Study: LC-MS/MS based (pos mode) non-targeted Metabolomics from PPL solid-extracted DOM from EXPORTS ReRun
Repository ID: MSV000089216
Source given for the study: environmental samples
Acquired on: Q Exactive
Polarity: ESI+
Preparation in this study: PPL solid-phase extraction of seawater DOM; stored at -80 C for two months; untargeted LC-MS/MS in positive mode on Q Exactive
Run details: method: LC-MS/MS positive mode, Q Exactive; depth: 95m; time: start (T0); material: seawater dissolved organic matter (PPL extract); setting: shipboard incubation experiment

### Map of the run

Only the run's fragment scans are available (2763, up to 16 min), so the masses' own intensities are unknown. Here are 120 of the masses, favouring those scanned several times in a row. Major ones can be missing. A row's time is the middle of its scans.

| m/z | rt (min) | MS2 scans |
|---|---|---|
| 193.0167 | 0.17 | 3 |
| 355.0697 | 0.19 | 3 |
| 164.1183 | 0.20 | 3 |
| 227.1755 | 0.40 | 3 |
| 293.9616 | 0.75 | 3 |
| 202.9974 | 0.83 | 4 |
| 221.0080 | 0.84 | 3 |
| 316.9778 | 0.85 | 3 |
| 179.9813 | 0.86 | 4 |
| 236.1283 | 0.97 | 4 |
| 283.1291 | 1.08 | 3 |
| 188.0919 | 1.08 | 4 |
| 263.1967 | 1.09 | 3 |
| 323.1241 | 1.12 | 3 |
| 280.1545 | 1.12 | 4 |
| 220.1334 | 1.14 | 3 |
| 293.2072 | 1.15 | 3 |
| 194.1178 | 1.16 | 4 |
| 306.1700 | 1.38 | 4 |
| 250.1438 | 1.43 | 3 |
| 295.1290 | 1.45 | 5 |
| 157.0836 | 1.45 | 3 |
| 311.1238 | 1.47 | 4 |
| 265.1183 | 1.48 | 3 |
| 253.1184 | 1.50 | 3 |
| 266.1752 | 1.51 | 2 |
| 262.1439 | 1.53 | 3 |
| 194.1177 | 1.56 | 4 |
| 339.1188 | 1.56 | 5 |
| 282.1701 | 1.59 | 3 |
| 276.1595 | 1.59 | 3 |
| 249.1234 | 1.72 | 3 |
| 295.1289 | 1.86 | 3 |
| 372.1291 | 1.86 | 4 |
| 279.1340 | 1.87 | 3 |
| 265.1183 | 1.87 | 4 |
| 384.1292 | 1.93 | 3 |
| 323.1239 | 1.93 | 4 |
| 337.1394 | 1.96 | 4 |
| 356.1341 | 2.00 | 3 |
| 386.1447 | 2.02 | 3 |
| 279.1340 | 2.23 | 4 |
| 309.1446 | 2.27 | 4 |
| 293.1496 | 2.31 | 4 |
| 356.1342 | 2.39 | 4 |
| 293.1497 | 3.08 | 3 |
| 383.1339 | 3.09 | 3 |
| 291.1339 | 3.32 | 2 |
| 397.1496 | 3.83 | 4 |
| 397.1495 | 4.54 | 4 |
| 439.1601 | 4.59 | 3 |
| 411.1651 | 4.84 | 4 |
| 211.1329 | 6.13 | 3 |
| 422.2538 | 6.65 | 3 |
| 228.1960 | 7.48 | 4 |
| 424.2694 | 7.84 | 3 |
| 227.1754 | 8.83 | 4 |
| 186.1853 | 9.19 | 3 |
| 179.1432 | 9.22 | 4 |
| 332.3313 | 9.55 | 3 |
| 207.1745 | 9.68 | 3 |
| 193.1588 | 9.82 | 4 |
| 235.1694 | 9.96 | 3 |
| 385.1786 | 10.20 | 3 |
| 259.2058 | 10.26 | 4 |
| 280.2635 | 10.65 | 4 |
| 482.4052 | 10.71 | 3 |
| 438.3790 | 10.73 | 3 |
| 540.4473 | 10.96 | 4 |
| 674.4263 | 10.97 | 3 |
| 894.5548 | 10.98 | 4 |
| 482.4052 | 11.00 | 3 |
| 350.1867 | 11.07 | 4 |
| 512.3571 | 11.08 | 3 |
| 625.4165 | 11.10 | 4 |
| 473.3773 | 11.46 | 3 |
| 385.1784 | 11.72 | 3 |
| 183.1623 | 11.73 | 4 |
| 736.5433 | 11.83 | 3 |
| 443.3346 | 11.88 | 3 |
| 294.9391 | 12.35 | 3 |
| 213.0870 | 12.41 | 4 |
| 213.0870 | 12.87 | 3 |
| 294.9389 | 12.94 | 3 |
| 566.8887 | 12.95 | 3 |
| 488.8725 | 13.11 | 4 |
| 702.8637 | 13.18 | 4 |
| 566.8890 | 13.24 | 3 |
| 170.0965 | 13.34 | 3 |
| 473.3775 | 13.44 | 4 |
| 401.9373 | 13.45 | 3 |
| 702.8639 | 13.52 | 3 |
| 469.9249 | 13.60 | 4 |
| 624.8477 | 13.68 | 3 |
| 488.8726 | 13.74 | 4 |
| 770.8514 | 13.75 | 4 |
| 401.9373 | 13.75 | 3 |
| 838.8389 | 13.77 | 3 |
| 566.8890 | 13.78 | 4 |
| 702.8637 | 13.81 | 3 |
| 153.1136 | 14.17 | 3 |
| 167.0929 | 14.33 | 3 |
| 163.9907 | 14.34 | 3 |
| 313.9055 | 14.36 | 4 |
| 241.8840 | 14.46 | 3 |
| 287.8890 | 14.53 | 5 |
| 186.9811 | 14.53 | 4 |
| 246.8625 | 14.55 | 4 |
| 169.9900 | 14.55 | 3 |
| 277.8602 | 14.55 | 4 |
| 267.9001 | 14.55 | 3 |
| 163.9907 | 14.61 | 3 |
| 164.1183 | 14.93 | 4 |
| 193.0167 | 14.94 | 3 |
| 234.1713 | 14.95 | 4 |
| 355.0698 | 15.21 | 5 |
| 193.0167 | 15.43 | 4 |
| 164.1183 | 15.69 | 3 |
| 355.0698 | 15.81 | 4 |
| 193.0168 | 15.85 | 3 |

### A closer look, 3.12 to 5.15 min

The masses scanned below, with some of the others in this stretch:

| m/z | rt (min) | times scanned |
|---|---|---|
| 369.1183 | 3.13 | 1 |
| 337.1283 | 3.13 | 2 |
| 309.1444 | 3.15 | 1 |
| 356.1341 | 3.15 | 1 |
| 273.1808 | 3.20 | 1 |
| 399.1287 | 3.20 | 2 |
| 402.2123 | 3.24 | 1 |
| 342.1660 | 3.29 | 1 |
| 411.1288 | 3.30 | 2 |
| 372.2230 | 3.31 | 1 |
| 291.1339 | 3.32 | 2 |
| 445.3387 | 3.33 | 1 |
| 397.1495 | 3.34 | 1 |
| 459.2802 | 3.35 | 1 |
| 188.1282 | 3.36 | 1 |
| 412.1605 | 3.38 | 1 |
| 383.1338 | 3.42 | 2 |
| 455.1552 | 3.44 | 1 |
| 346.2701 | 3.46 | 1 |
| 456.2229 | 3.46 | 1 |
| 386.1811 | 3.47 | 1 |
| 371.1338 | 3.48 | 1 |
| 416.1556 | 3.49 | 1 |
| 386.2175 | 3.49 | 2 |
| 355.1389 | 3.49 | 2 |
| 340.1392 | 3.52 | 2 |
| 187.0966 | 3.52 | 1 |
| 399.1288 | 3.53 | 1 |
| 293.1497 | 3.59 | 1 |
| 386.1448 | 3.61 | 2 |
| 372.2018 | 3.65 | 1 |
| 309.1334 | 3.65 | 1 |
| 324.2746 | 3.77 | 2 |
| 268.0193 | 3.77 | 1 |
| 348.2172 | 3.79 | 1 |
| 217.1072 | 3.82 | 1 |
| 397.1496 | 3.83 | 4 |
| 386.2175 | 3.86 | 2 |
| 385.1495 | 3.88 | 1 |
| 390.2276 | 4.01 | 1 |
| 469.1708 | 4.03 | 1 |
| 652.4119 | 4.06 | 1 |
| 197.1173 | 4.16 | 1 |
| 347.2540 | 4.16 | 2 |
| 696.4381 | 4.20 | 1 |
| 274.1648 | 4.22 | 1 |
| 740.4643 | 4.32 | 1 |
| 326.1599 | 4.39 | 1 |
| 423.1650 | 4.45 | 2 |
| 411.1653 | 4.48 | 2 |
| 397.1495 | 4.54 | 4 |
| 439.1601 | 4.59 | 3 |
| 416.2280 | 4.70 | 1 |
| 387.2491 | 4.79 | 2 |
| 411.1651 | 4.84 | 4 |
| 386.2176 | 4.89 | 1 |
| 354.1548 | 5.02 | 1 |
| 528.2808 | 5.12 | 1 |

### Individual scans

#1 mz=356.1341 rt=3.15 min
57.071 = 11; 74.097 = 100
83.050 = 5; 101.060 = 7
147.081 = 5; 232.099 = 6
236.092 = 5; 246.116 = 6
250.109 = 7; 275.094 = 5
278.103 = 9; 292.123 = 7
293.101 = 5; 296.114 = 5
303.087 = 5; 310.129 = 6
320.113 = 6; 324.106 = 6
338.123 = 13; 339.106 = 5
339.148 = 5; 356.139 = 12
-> The ion is C16H22NO8+. (p = 0.98).
Assigned peaks:
  m/z 57.071 C4H9+
  m/z 74.097 C4H12N+
  m/z 83.050 C5H7O+
  m/z 101.060 C5H9O2+
  m/z 147.081 C10H11O+
  m/z 236.092 C12H14NO4+
  m/z 278.103 C14H16NO5+ loss of C2H6O3
  m/z 296.114 C14H18NO6+ loss of C2H4O2
  m/z 303.087 C16H15O6+ loss of 2 H2O + NH3
  m/z 310.129 C15H20NO6+ loss of CH2O2
  m/z 338.123 C16H20NO7+ loss of H2O

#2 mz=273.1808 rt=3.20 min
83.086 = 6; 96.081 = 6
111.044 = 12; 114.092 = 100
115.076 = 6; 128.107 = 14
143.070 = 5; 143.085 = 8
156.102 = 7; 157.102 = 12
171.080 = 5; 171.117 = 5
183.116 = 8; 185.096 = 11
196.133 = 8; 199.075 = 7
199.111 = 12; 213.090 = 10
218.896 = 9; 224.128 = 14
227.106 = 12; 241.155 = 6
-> The ion is C13H25N2O4+. (p = 0.94). Likely class: Fatty Acyls.
Assigned peaks:
  m/z 83.086 C6H11+
  m/z 96.081 C6H10N+
  m/z 111.044 C6H7O2+
  m/z 114.092 C6H12NO+
  m/z 115.076 C6H11O2+
  m/z 128.107 C7H14NO+
  m/z 143.070 C7H11O3+
  m/z 143.085 C11H11+
  m/z 156.102 C8H14NO2+
  m/z 157.102 C12H13+
  m/z 224.128 C12H18NO3+
  m/z 241.155 C12H21N2O3+ loss of CH4O

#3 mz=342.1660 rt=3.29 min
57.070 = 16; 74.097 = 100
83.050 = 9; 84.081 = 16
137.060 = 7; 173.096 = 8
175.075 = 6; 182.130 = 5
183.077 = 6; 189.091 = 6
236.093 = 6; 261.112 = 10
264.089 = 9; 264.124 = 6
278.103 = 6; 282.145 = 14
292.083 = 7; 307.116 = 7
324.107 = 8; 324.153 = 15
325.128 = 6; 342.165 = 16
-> Tentative composition C15H24N3O6+. This scan alone may not settle the call. (p = 0.77).
Assigned peaks:
  m/z 57.070 C4H9+
  m/z 74.097 C4H12N+
  m/z 83.050 C5H7O+
  m/z 84.081 C5H10N+
  m/z 137.060 C8H9O2+
  m/z 173.096 C12H13O+
  m/z 175.075 C11H11O2+
  m/z 182.130 C9H16N3O+
  m/z 183.077 C8H11N2O3+
  m/z 189.091 C12H13O2+
  m/z 236.093 C12H14NO4+
  m/z 261.112 C13H15N3O3+•
  m/z 264.124 C14H18NO4+ loss of CH6N2O2
  m/z 278.103 C14H16NO5+
  m/z 282.145 C13H20N3O4+ loss of C2H4O2
  m/z 342.165 precursor

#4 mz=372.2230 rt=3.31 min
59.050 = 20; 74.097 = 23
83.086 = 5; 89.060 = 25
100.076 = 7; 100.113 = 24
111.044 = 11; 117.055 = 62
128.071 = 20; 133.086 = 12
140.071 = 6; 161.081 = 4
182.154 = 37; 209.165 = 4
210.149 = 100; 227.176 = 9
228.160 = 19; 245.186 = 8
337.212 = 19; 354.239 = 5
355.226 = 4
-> Tentative composition C15H34NO9+. (p = 0.59).
Assigned peaks:
  m/z 59.050 C3H7O+
  m/z 83.086 C6H11+
  m/z 89.060 C4H9O2+
  m/z 111.044 C6H7O2+
  m/z 117.055 C5H9O3+
  m/z 133.086 C6H13O3+
  m/z 161.081 C7H13O4+
  m/z 182.154 C11H20NO+
  m/z 210.149 C12H20NO2+
  m/z 228.160 C12H22NO3+

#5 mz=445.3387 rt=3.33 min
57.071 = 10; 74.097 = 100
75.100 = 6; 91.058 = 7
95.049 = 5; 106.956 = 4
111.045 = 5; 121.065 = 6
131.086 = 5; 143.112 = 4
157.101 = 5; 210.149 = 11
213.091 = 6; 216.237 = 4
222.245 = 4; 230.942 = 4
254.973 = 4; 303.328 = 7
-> Ranked ion formulas (unconfirmed): C22H45N4O5+, score 0.37. Fragments with one fitting formula: 157.101 C12H13+, 131.086 C10H11+, 121.065 C8H9O+, 111.045 C6H7O2+, 95.049 C6H7O+, 74.097 C4H12N+, 57.071 C4H9+.

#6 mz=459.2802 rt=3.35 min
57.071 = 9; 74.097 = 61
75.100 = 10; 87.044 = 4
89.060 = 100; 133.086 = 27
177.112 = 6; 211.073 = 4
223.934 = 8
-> Likely decaethylene glycol, OCCOCCOCCOCCOCCOCCOCCOCCOCCOCCO (C20H42O11, [M+H]+). (p = 0.85). Likely class: Organooxygen compounds.
Assigned peaks:
  m/z 57.071 C4H9+
  m/z 87.044 C4H7O2+
  m/z 89.060 C4H9O2+ (*CCOCCO)
  m/z 133.086 C6H13O3+ (*CCOCCOCCO)
  m/z 177.112 C8H17O4+ (*CCOCCOCCOCCO)
Possible structures for C20H42O11 [M+H]+ (probability):
  decaethylene glycol, OCCOCCOCCOCCOCCOCCOCCOCCOCCOCCO: 0.85
  not listed: 0.15

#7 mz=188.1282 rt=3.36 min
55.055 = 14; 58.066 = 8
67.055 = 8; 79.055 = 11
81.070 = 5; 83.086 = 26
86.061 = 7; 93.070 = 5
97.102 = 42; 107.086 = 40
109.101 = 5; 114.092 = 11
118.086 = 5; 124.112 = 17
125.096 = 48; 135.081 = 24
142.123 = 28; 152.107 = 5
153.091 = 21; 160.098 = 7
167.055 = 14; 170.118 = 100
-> Tentatively 9-amino-9-oxononanoic acid, NC(=O)CCCCCCCC(=O)O (C9H17NO3, [M+H]+). (p = 0.51). Likely class: Fatty Acyls.
Assigned peaks:
  m/z 55.055 C4H7+
  m/z 58.066 C3H8N+
  m/z 67.055 C5H7+
  m/z 79.055 C6H7+
  m/z 81.070 C6H9+
  m/z 83.086 C6H11+
  m/z 86.061 C4H8NO+
  m/z 93.070 C7H9+
  m/z 97.102 C7H13+ loss of C2H5NO3
  m/z 107.086 C8H11+
  m/z 109.101 C8H13+ loss of CH5NO3
  m/z 114.092 C6H12NO+ loss of C3H6O2
  m/z 118.086 C5H12NO2+ loss of C4H6O
  m/z 124.112 C8H14N+ loss of CH2O2 + H2O
  m/z 125.096 C8H13O+ loss of CH5NO2
  m/z 135.081 C9H11O+ loss of 2 H2O + NH3
  m/z 142.123 C8H16NO+ loss of CH2O2
  m/z 152.107 C9H14NO+ loss of 2 H2O
  m/z 153.091 C9H13O2+ loss of H2O + NH3
  m/z 160.098 C7H14NO3+ loss of C2H4
  m/z 170.118 C9H16NO2+ loss of H2O
Possible structures for C9H17NO3 [M+H]+ (probability):
  9-amino-9-oxononanoic acid, NC(=O)CCCCCCCC(=O)O: 0.51
  8-amino-7-oxononanoic acid, CC(N)C(=O)CCCCCC(=O)O: 0.07
  8-amino-2-methyl-8-oxooctanoic acid, CC(CCCCCC(N)=O)C(=O)O: 0.05
  not listed: 0.37

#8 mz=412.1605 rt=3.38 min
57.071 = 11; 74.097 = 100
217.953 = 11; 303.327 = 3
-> Tentative composition C19H26NO9+. (p = 0.68).
Assigned peaks:
  m/z 57.071 C4H9+

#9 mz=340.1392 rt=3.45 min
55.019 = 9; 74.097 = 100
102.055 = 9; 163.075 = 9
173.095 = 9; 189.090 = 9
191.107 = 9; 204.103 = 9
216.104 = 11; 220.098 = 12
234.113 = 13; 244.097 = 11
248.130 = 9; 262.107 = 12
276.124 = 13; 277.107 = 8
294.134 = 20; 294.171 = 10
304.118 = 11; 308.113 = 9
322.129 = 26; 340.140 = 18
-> Ion C16H22NO7+, likely [M+H]+ of C16H21NO7; structure open. (p = 0.84).
Assigned peaks:
  m/z 55.019 C3H3O+
  m/z 74.097 C4H12N+
  m/z 102.055 C4H8NO2+
  m/z 163.075 C10H11O2+
  m/z 189.090 C12H13O2+
  m/z 191.107 C12H15O2+
  m/z 204.103 C12H14NO2+
  m/z 220.098 C12H14NO3+
  m/z 234.113 C13H16NO3+
  m/z 244.097 C14H14NO3+
  m/z 248.130 C14H18NO3+ loss of C2H4O4
  m/z 276.124 C15H18NO4+ loss of CH2O2 + H2O
  m/z 277.107 C15H17O5+ loss of CH5NO2
  m/z 294.134 C15H20NO5+ loss of CH2O2
  m/z 308.113 C15H18NO6+ loss of CH4O
  m/z 322.129 C16H20NO6+ loss of H2O
  m/z 340.140 precursor

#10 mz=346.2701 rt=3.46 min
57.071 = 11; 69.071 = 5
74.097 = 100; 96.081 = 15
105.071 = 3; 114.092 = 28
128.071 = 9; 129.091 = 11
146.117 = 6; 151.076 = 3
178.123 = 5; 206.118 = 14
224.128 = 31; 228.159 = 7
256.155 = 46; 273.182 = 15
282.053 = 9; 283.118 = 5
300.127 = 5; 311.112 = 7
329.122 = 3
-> Tentative composition C17H36N3O4+. This scan alone may not settle the call. (p = 0.81).
Assigned peaks:
  m/z 57.071 C4H9+
  m/z 69.071 C5H9+
  m/z 74.097 C4H12N+
  m/z 96.081 C6H10N+
  m/z 114.092 C6H12NO+
  m/z 128.071 C6H10NO2+
  m/z 129.091 C7H13O2+
  m/z 146.117 C7H16NO2+
  m/z 178.123 C11H16NO+
  m/z 228.159 C12H22NO3+
  m/z 273.182 C13H25N2O4+ loss of C4H11N

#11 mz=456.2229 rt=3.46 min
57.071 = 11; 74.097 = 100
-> Ranked ion formulas (unconfirmed): C22H34NO9+, score 0.73. Fragments with one fitting formula: 74.097 C4H12N+.

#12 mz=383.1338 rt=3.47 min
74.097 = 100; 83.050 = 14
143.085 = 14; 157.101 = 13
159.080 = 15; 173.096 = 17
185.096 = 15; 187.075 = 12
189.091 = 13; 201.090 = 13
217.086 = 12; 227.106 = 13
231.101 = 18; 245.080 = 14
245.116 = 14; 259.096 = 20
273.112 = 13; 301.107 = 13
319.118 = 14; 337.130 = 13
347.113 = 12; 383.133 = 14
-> Ion C18H23O9+, likely [M+H]+ of C18H22O9; structure open.

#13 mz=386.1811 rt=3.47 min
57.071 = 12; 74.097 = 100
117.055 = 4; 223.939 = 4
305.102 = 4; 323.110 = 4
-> Tentative composition C18H28NO8+. (p = 0.90).
Assigned peaks:
  m/z 57.071 C4H9+
  m/z 74.097 C4H12N+
  m/z 117.055 C5H9O3+
  m/z 305.102 C16H17O6+

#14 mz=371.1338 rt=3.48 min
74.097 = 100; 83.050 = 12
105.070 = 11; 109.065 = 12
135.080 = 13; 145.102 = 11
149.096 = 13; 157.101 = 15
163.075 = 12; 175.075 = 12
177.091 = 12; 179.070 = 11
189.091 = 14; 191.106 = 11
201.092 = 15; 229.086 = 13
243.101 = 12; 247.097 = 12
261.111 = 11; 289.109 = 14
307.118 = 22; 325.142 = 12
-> The ion is C17H23O9+. (p = 0.91).
Assigned peaks:
  m/z 83.050 C5H7O+
  m/z 105.070 C8H9+
  m/z 109.065 C7H9O+
  m/z 135.080 C9H11O+
  m/z 145.102 C11H13+
  m/z 149.096 C10H13O+
  m/z 157.101 C12H13+
  m/z 163.075 C10H11O2+
  m/z 177.091 C11H13O2+
  m/z 179.070 C10H11O3+
  m/z 189.091 C12H13O2+
  m/z 191.106 C12H15O2+
  m/z 201.092 C13H13O2+
  m/z 229.086 C14H13O3+
  m/z 243.101 C15H15O3+
  m/z 247.097 C14H15O4+
  m/z 307.118 C16H19O6+ loss of CH2O2 + H2O

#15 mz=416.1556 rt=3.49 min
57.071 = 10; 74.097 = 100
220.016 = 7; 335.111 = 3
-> Tentative composition C18H26NO10+. This scan alone may not settle the call. (p = 0.86).
Assigned peaks:
  m/z 57.071 C4H9+

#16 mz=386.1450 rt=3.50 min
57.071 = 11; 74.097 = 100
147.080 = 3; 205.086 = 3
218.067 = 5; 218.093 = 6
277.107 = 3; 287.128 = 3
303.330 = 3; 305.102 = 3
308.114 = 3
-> Tentative composition C17H24NO9+. This scan alone may not settle the call. (p = 0.79).
Assigned peaks:
  m/z 57.071 C4H9+
  m/z 218.067 C8H12NO6+

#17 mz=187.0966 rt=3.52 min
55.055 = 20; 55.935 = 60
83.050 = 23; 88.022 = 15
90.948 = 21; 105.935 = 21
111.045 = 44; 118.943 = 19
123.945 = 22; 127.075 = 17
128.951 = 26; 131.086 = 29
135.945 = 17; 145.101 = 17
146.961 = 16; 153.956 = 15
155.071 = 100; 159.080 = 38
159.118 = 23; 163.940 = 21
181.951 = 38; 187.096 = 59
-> The ion is C9H15O4+. Much of the strong signal is not assigned to this ion.

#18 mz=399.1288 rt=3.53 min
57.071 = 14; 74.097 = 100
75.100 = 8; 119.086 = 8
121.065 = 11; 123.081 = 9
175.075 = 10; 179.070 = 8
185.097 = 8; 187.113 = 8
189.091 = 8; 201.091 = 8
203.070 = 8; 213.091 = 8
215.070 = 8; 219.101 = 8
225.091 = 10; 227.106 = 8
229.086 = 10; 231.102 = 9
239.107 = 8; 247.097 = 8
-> Ion C18H23O10+, likely [M+H]+ of C18H22O10; structure open. Much of the strong signal is not assigned to this ion.

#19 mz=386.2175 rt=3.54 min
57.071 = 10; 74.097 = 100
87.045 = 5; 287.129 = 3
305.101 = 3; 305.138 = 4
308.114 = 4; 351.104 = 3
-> Tentative composition C19H32NO7+. (p = 0.73).
Assigned peaks:
  m/z 57.071 C4H9+
  m/z 87.045 C4H7O2+

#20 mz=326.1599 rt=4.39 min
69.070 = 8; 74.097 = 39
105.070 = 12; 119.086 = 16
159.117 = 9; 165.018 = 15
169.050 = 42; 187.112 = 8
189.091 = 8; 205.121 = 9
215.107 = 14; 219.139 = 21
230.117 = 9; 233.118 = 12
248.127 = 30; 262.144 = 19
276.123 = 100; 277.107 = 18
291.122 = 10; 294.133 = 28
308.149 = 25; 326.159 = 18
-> Ion C16H24NO6+, likely [M+H]+ of C16H23NO6; structure open. (p = 0.75).
Assigned peaks:
  m/z 69.070 C5H9+
  m/z 74.097 C4H12N+
  m/z 105.070 C8H9+
  m/z 119.086 C9H11+
  m/z 159.117 C12H15+
  m/z 165.018 C8H5O4+
  m/z 169.050 C8H9O4+
  m/z 187.112 C13H15O+
  m/z 189.091 C12H13O2+
  m/z 215.107 C14H15O2+
  m/z 219.139 C14H19O2+
  m/z 230.117 C14H16NO2+
  m/z 233.118 C14H17O3+ loss of C2H7NO3
  m/z 262.144 C15H20NO3+ loss of CH2O2 + H2O
  m/z 276.123 C15H18NO4+
  m/z 308.149 C16H22NO5+ loss of H2O
  m/z 326.159 precursor

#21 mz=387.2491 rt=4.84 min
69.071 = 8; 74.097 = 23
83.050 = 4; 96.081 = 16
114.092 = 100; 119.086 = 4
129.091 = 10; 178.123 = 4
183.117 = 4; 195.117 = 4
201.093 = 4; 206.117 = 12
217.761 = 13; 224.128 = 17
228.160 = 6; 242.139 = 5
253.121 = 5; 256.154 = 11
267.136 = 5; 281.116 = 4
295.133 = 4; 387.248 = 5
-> Ion C19H35N2O6+, likely [M+H]+ of C19H34N2O6; structure open. (p = 0.91).
Assigned peaks:
  m/z 69.071 C5H9+
  m/z 74.097 C4H12N+
  m/z 96.081 C6H10N+
  m/z 114.092 C6H12NO+
  m/z 129.091 C7H13O2+
  m/z 178.123 C11H16NO+
  m/z 195.117 C15H15+
  m/z 206.117 C12H16NO2+
  m/z 224.128 C12H18NO3+
  m/z 228.160 C12H22NO3+
  m/z 242.139 C12H20NO4+
  m/z 256.154 C13H22NO4+
  m/z 387.248 precursor

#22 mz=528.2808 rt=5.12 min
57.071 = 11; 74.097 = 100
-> Ranked ion formulas (unconfirmed): C26H42NO10+, score 0.37. Fragments with one fitting formula: 74.097 C4H12N+.

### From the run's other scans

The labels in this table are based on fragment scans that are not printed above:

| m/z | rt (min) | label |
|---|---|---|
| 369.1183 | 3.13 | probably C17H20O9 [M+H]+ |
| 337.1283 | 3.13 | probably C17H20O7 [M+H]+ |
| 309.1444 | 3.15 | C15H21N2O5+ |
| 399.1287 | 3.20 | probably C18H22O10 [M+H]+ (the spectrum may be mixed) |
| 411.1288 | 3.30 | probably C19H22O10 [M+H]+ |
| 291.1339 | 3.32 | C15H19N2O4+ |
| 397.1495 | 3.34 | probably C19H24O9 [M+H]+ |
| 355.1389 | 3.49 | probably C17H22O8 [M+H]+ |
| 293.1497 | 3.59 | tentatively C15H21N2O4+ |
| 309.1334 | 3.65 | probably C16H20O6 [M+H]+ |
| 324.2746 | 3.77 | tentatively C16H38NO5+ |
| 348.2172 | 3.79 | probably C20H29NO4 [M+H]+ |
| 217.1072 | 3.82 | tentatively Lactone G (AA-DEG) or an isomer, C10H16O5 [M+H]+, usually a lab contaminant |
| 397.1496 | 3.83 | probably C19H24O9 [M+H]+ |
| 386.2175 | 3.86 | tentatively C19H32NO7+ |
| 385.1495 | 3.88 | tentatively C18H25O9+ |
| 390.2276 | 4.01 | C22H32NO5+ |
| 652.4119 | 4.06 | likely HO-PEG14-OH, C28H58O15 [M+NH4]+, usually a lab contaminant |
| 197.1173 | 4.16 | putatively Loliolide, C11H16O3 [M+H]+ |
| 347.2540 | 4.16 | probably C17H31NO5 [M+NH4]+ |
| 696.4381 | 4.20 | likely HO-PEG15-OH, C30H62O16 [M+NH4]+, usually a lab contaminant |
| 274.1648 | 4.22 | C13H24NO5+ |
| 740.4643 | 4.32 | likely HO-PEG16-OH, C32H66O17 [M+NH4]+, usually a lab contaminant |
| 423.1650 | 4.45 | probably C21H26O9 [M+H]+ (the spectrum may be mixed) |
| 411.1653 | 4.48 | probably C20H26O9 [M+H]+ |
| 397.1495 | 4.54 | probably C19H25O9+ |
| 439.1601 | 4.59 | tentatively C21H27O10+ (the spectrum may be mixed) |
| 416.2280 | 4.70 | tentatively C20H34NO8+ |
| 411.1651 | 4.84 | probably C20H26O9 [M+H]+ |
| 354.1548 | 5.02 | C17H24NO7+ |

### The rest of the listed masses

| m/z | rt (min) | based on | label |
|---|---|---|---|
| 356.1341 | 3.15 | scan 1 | C16H22NO8+ |
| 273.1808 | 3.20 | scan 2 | C13H25N2O4+ |
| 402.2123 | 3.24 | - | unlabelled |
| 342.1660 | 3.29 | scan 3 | tentatively C15H24N3O6+ |
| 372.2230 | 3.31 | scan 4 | tentatively C15H34NO9+ |
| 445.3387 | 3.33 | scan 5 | unlabelled |
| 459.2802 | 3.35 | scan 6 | likely decaethylene glycol, C20H42O11 [M+H]+, usually a lab contaminant |
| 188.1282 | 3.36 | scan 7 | tentatively 9-amino-9-oxononanoic acid, C9H17NO3 [M+H]+ |
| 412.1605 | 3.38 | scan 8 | tentatively C19H26NO9+ |
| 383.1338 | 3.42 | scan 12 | probably C18H22O9 [M+H]+ |
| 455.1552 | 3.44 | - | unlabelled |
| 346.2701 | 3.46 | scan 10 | tentatively C17H36N3O4+ |
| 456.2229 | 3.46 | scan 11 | unlabelled |
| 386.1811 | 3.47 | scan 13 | tentatively C18H28NO8+ |
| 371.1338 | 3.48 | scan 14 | C17H23O9+ |
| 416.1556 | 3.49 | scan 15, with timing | probably [M+NH4]+ of the molecule that gives 399.1288 (C18H22O10) |
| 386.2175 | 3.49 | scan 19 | tentatively C19H32NO7+ |
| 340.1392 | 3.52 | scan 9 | probably C16H21NO7 [M+H]+ |
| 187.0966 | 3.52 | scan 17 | probably C9H15O4+ (the spectrum may be mixed) |
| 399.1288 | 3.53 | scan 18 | probably C18H22O10 [M+H]+ (the spectrum may be mixed) |
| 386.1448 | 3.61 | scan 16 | tentatively C17H24NO9+ |
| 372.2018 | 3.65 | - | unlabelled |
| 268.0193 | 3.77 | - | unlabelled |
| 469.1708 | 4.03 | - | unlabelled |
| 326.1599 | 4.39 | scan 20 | probably C16H23NO6 [M+H]+ |
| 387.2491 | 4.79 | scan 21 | probably C19H34N2O6 [M+H]+ |
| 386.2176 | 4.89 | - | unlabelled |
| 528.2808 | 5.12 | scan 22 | unlabelled |

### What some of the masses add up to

- At 3.53 min, 2 masses probably come from one molecule, C18H22O10: 399.1288 [M+H]+ and 416.1556 [M+NH4]+.